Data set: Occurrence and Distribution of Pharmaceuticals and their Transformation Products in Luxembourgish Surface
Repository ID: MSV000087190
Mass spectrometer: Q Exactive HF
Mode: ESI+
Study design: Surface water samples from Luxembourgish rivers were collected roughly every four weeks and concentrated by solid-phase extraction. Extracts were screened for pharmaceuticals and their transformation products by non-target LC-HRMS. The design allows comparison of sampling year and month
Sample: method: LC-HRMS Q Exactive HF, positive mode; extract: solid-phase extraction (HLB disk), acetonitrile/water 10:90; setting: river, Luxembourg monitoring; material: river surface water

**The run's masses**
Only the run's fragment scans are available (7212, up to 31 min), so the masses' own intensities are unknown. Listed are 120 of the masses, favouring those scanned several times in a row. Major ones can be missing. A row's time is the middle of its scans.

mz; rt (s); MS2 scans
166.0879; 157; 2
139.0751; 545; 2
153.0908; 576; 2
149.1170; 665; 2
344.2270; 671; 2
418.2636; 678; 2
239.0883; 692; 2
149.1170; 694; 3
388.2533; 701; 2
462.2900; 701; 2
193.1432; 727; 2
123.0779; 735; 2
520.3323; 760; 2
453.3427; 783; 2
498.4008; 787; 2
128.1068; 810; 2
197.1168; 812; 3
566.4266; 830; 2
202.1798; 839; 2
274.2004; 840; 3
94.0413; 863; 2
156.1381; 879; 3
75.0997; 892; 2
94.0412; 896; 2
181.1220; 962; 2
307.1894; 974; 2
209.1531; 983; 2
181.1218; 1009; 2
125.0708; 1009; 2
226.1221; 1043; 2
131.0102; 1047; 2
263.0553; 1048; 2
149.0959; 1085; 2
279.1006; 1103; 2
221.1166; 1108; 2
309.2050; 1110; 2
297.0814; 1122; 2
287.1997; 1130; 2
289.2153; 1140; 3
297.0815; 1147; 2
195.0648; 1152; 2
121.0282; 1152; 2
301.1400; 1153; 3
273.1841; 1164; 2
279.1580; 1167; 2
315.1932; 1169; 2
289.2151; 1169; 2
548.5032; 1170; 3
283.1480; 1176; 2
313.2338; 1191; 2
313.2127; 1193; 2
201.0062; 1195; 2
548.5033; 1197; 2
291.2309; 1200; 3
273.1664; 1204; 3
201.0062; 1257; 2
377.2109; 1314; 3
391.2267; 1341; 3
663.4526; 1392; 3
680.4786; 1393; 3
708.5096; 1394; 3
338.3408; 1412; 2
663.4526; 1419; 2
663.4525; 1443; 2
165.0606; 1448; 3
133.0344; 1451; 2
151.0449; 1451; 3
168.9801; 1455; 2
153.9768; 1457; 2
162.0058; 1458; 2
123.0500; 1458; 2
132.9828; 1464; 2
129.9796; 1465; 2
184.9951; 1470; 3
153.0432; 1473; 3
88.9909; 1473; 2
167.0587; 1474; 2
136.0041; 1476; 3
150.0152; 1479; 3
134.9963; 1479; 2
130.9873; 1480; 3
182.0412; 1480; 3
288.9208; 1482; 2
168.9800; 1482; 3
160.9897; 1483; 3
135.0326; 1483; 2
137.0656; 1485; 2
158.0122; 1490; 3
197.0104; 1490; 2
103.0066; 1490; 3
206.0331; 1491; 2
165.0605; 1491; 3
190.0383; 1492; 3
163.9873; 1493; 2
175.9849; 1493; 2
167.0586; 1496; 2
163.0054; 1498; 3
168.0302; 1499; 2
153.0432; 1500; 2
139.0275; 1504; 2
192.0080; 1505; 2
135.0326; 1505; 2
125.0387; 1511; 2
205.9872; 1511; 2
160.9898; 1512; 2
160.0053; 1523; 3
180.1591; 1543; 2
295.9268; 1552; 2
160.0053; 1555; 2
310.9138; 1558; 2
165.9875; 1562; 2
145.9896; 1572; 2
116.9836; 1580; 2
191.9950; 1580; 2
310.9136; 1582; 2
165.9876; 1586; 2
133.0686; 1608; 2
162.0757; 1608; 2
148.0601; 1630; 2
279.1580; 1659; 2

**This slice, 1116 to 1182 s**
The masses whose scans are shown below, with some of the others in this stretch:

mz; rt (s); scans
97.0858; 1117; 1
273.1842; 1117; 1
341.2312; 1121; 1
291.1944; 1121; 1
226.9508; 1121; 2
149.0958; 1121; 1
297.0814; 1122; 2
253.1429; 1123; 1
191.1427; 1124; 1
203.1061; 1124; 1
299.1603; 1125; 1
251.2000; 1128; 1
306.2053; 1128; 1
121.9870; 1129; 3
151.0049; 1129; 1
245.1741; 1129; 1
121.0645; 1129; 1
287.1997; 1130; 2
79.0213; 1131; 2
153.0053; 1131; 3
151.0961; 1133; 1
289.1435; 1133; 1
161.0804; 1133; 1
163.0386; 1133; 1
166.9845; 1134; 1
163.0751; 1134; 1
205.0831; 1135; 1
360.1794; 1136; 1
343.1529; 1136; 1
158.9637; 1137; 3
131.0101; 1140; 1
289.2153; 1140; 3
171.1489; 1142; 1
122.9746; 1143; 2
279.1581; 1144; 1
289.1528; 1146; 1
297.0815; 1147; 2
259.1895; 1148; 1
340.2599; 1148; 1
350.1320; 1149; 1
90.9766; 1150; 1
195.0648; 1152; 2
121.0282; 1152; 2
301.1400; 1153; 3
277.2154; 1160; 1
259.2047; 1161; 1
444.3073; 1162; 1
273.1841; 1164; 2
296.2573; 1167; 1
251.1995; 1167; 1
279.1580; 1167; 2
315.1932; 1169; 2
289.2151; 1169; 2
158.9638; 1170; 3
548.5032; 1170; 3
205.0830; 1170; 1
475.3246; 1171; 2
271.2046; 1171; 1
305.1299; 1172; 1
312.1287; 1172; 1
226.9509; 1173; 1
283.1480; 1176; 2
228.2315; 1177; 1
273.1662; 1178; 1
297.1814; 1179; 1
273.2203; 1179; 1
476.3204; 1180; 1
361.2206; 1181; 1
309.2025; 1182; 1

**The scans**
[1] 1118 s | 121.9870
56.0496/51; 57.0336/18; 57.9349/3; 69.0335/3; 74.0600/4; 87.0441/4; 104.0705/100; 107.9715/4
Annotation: Likely inorganic or metal-containing ion. This scan alone may not settle the call. Confidence 0.70.

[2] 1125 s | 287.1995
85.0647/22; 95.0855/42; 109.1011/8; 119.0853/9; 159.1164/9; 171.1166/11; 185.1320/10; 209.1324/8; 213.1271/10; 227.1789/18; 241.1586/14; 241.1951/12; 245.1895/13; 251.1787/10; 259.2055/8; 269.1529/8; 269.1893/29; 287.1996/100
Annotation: Composition C19H27O2+; not identified further. Confidence 1.00.
Fragment ions:
85.0647 = C5H9O+
95.0855 = C7H11+
109.1011 = C8H13+
119.0853 = C9H11+
159.1164 = C12H15+
171.1166 = C13H15+
185.1320 = C14H17+
209.1324 = C16H17+
213.1271 = C15H17O+ (loss of C4H10O)
227.1789 = C17H23+ (loss of C2H4O2)
241.1586 = C17H21O+ (loss of C2H6O)
241.1951 = C18H25+ (loss of CH2O2)
245.1895 = C17H25O+ (loss of C2H2O)
251.1787 = C19H23+ (loss of 2 H2O)
259.2055 = C18H27O+ (loss of CO)
269.1893 = C19H25O+ (loss of H2O)
287.1996 = C19H27O2+ (precursor)

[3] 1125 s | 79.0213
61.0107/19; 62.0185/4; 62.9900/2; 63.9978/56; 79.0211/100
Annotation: C2H6OS, seen as [M+H]+; assigned to Dimethyl sulfoxide, C[S+](C)[O-]. Confidence 0.90.
Ranked candidates for C2H6OS [M+H]+:
Dimethyl sulfoxide, C[S+](C)[O-] (90%)
other (10%)
Fragment ions:
61.0107 = C2H5S+ (loss of H2O)
79.0211 = C2H7OS+ (precursor)

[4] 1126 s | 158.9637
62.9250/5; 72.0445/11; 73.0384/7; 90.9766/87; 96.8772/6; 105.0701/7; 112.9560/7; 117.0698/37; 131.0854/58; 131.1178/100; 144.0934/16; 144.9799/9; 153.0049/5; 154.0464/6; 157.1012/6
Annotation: Likely salt cluster ion. This scan alone may not settle the call. Confidence 0.77.

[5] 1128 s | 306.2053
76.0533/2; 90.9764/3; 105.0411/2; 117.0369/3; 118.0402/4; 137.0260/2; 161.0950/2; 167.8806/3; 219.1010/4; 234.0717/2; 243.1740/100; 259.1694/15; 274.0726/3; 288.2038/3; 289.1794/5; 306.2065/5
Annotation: Likely formula C18H24O3 ([M+NH4]+, ion C18H28NO3+). Confidence 0.75.
Fragment ions:
243.1740 = C17H23O+ (loss of CH5NO2)
259.1694 = C17H23O2+ (loss of CH5NO)
289.1794 = C18H25O3+ (loss of NH3)
306.2065 = C18H28NO3+ (precursor)

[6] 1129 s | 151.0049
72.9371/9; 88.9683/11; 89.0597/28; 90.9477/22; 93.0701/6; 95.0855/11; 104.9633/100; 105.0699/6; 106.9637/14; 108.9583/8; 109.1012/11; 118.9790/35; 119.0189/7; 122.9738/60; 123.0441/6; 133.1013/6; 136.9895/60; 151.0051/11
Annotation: Likely inorganic or metal-containing ion. Confidence 0.80.

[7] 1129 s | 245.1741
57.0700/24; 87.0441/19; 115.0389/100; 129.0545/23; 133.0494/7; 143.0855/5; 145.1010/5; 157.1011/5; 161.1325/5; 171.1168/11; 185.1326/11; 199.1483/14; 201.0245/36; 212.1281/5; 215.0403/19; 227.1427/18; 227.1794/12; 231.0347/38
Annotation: Likely formula C13H24O4 ([M+H]+, ion C13H25O4+). Confidence 0.75. Likely class: Fatty Acyls. This scan alone may not settle the call.
Fragment ions:
57.0700 = C4H9+
87.0441 = C4H7O2+
115.0389 = C5H7O3+
129.0545 = C6H9O3+
133.0494 = C5H9O4+
143.0855 = C11H11+
145.1010 = C11H13+
157.1011 = C12H13+
161.1325 = C12H17+

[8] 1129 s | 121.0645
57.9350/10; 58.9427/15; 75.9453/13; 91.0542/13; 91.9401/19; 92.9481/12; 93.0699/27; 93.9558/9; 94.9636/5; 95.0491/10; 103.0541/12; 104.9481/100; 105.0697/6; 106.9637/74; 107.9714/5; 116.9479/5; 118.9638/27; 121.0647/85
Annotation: Tentative composition C8H9O+. Some main peaks are unassigned, so the spectrum may be mixed.

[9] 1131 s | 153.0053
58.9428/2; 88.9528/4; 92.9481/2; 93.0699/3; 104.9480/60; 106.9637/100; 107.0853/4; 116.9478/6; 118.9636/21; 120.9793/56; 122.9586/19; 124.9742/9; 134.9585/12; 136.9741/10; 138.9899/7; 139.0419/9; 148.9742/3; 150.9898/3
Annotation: Likely inorganic or metal-containing ion. Confidence 0.80.

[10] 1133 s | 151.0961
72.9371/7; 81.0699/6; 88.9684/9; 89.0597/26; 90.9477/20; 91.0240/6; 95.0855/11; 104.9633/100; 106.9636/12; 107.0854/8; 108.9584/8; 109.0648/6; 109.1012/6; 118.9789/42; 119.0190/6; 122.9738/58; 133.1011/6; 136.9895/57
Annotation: Likely formula C6H14O4 ([M+H]+, ion C6H15O4+). Some main peaks are unassigned, so the spectrum may be mixed.

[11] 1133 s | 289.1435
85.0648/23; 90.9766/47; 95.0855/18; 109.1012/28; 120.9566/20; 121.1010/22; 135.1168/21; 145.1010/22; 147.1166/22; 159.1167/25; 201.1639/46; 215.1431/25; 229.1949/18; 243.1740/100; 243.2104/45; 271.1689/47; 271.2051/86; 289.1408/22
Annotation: Tentative composition C17H21O4+. This spectrum alone may not be enough to confirm it. Confidence 0.53.
Fragment ions:
85.0648 = C5H9O+
95.0855 = C7H11+
109.1012 = C8H13+
121.1010 = C9H13+
135.1168 = C10H15+
145.1010 = C11H13+
147.1166 = C11H15+
159.1167 = C12H15+
201.1639 = C15H21+ (loss of C2O4)
215.1431 = C15H19O+ (loss of C2H2O3)
289.1408 = C17H21O4+ (precursor)

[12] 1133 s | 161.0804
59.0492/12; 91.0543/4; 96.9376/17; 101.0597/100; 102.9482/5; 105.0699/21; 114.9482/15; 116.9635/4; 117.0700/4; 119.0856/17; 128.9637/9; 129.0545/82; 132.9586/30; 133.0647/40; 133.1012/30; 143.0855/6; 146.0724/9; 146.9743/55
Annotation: Likely formula C7H12O4 ([M+H]+, ion C7H13O4+).

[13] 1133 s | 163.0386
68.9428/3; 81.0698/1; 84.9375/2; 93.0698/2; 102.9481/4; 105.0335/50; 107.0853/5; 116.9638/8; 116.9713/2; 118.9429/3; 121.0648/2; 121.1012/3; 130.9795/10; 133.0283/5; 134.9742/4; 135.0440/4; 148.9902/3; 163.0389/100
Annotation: Tentative composition C9H7O3+. Confidence 0.78.
Fragment ions:
105.0335 = C7H5O+ (loss of C2H2O2)
133.0283 = C8H5O2+ (loss of CH2O)
135.0440 = C8H7O2+ (loss of CO)
163.0389 = C9H7O3+ (precursor)

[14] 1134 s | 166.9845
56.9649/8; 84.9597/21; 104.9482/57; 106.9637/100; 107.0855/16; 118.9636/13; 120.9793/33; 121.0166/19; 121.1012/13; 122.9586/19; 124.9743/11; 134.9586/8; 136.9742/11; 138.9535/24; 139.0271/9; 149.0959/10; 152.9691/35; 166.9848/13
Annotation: Likely inorganic or metal-containing ion. Confidence 0.80.

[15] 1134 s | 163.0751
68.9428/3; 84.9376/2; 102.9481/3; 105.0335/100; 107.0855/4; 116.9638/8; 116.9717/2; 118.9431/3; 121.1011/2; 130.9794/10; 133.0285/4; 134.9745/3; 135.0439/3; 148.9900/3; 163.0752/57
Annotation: Likely formula C10H10O2 ([M+H]+, ion C10H11O2+). Confidence 0.84.
Ranked candidates for C10H10O2 [M+H]+:
3-methyl-2,4-benzodioxepine, CC1OC=c2ccccc2=CO1 (16%)
Benzoylacetone, CC(=O)CC(=O)c1ccccc1 (14%)
Allyl benzoate, C=CCOC(=O)c1ccccc1 (13%)
other (57%)
Fragment ions:
105.0335 = C7H5O+ (loss of C3H6O)
163.0752 = C10H11O2+ (precursor)

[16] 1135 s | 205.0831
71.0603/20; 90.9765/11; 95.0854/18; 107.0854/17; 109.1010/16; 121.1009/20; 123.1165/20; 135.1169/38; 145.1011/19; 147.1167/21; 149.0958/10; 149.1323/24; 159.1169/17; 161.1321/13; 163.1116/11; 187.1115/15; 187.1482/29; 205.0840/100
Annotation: Tentative composition C10H14NaO3+. This spectrum alone may not be enough to confirm it.

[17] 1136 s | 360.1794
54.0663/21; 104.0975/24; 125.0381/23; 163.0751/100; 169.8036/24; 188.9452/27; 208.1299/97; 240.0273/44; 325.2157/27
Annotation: Tentative composition C20H26NO5+. This scan alone may not settle the call. Confidence 0.81.
Fragment ions:
163.0751 = C10H11O2+

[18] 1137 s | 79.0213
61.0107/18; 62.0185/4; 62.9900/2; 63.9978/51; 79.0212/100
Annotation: C2H6OS, seen as [M+H]+; assigned to Dimethyl sulfoxide, C[S+](C)[O-]. Confidence 0.90.
Ranked candidates for C2H6OS [M+H]+:
Dimethyl sulfoxide, C[S+](C)[O-] (90%)
other (10%)
Fragment ions:
61.0107 = C2H5S+ (loss of H2O)
79.0212 = C2H7OS+ (precursor)

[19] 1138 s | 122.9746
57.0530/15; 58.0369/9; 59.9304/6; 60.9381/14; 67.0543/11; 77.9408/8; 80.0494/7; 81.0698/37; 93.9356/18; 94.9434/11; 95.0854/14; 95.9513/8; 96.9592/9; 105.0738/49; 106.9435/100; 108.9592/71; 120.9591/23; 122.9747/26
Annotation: Likely inorganic or metal-containing ion. Confidence 0.80.

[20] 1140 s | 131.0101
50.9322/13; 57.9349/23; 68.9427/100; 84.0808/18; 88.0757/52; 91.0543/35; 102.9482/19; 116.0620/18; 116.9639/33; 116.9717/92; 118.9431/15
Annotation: Likely inorganic or metal-containing ion. Confidence 0.80.

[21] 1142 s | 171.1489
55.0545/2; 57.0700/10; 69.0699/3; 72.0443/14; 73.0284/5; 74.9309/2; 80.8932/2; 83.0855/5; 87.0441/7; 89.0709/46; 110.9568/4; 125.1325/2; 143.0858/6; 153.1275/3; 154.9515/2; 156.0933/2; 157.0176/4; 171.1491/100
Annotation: Tentatively 3-Cyclohexyl-1,1-dimethylurea, CN(C)C(=O)NC1CCCCC1 or a related isomer (C9H18N2O, [M+H]+). Confidence 0.57.
Ranked candidates for C9H18N2O [M+H]+:
3-Cyclohexyl-1,1-dimethylurea, CN(C)C(=O)NC1CCCCC1 (25%)
other (75%)
Fragment ions:
55.0545 = C4H7+
57.0700 = C4H9+
69.0699 = C5H9+
72.0443 = C3H6NO+ (loss of C6H13N)
83.0855 = C6H11+ (loss of C3H8N2O)
89.0709 = C3H9N2O+ (loss of C6H10)
171.1491 = C9H19N2O+ (precursor)

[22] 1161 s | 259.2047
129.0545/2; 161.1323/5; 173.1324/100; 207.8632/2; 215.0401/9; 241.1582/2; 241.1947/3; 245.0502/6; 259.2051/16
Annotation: Tentative composition C18H27O+. Confidence 0.87.
Ranked candidates for C18H26O [M+H]+:
CC12CCC3C4CCCC=C4CCC3C1CCC2=O (16%)
CC(C)c1ccc2c(c1)CCC1C(O)CCCC21C (12%)
CC(=O)C1C(C)C(C)(C)c2cc(C)ccc2C1(C)C (4%)
other (68%)
Fragment ions:
161.1323 = C12H17+ (loss of C6H10O)
173.1324 = C13H17+ (loss of C5H10O)
259.2051 = C18H27O+ (precursor)

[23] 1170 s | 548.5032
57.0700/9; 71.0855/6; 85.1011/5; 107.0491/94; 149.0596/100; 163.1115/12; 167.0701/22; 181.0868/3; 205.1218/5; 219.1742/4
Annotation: Likely Irganox 1076, CCCCCCCCCCCCCCCCCCOC(=O)CCc1cc(C(C)(C)C)c(O)c(C(C)(C)C)c1 or a close isomer (C35H62O3, [M+NH4]+). Confidence 0.74. Likely class: Fatty Acyls.
Fragment ions:
57.0700 = C4H9+
71.0855 = C5H11+
85.1011 = C6H13+
107.0491 = C7H7O+
149.0596 = C9H9O2+
163.1115 = C11H15O+
167.0701 = C9H11O3+
205.1218 = C13H17O2+

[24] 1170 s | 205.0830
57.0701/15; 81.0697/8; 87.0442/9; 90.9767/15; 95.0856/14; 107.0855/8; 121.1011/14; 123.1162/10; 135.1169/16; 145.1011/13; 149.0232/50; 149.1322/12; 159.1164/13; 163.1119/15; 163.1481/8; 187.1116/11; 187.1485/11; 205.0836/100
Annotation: Tentative composition C10H14NaO3+. This spectrum alone may not be enough to confirm it.

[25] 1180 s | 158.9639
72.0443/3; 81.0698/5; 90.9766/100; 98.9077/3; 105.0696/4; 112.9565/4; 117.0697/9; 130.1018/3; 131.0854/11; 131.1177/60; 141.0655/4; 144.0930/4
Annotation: Likely salt cluster ion. This scan alone may not settle the call. Confidence 0.77.

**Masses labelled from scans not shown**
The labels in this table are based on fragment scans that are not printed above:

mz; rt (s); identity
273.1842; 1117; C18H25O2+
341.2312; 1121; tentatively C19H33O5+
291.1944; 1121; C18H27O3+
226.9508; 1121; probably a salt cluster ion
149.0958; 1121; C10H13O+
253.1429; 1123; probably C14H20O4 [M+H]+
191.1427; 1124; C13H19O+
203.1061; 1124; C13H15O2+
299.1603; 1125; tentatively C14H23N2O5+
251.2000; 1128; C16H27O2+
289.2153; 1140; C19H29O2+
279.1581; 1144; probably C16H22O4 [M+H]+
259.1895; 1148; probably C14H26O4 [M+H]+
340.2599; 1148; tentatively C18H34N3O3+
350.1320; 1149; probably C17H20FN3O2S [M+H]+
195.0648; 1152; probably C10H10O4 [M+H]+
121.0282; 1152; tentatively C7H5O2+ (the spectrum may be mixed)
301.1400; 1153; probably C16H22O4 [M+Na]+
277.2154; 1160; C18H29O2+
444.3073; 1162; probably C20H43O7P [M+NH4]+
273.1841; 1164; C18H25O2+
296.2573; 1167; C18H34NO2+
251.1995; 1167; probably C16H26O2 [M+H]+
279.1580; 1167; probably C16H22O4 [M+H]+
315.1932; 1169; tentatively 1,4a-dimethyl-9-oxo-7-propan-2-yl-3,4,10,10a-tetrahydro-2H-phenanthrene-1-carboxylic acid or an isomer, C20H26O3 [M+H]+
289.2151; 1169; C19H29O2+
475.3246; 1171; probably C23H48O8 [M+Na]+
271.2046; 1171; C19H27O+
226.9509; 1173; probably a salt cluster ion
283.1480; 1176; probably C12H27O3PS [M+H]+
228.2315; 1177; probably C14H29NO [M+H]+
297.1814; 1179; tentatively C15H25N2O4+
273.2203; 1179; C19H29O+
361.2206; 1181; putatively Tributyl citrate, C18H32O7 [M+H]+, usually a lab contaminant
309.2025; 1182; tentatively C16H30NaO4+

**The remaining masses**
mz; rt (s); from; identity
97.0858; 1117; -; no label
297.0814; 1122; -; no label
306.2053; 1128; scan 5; probably C18H24O3 [M+NH4]+
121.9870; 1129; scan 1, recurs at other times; probably an inorganic or metal-containing ion (perhaps background, or a peak's tail)
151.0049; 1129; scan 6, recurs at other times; probably an inorganic or metal-containing ion (perhaps background, or a peak's tail)
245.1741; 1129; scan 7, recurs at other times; probably C13H24O4 [M+H]+ (perhaps background, or a peak's tail)
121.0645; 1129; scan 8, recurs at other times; tentatively C8H9O+ (the spectrum may be mixed) (perhaps background, or a peak's tail)
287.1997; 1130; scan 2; C19H27O2+
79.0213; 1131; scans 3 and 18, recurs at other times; Dimethyl sulfoxide, C2H6OS [M+H]+, usually a lab contaminant (perhaps background, or a peak's tail)
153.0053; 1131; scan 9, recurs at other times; probably an inorganic or metal-containing ion (perhaps background, or a peak's tail)
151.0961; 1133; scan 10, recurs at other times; probably C6H14O4 [M+H]+ (the spectrum may be mixed) (perhaps background, or a peak's tail)
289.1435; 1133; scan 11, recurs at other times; tentatively C17H21O4+ (perhaps background, or a peak's tail)
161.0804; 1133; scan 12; probably C7H12O4 [M+H]+
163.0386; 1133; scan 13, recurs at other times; tentatively C9H7O3+ (perhaps background, or a peak's tail)
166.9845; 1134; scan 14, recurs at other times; probably an inorganic or metal-containing ion (perhaps background, or a peak's tail)
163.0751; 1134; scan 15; probably C10H10O2 [M+H]+
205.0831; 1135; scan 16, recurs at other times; tentatively C10H14NaO3+ (perhaps background, or a peak's tail)
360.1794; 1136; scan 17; tentatively C20H26NO5+
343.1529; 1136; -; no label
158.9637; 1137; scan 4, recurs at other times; probably a salt cluster ion (perhaps background, or a peak's tail)
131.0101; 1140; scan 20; probably an inorganic or metal-containing ion
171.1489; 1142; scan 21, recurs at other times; tentatively 3-Cyclohexyl-1,1-dimethylurea or an isomer, C9H18N2O [M+H]+ (perhaps background, or a peak's tail)
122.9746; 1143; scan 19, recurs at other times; probably an inorganic or metal-containing ion (perhaps background, or a peak's tail)
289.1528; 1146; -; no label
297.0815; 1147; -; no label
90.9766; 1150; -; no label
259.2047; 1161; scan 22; tentatively C18H27O+
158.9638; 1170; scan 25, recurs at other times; probably a salt cluster ion (perhaps background, or a peak's tail)
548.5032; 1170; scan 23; likely Irganox 1076 or an isomer, C35H62O3 [M+NH4]+, usually a lab contaminant
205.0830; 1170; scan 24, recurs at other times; tentatively C10H14NaO3+ (perhaps background, or a peak's tail)
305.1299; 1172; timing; probably [M+Na]+ of the molecule that gives 283.1480 (C12H27O3PS)
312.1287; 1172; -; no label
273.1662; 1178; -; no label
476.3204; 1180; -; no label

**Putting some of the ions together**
- At 1176 s, 2 masses probably come from one molecule, C12H27O3PS: 283.1480 [M+H]+ and 305.1299 [M+Na]+.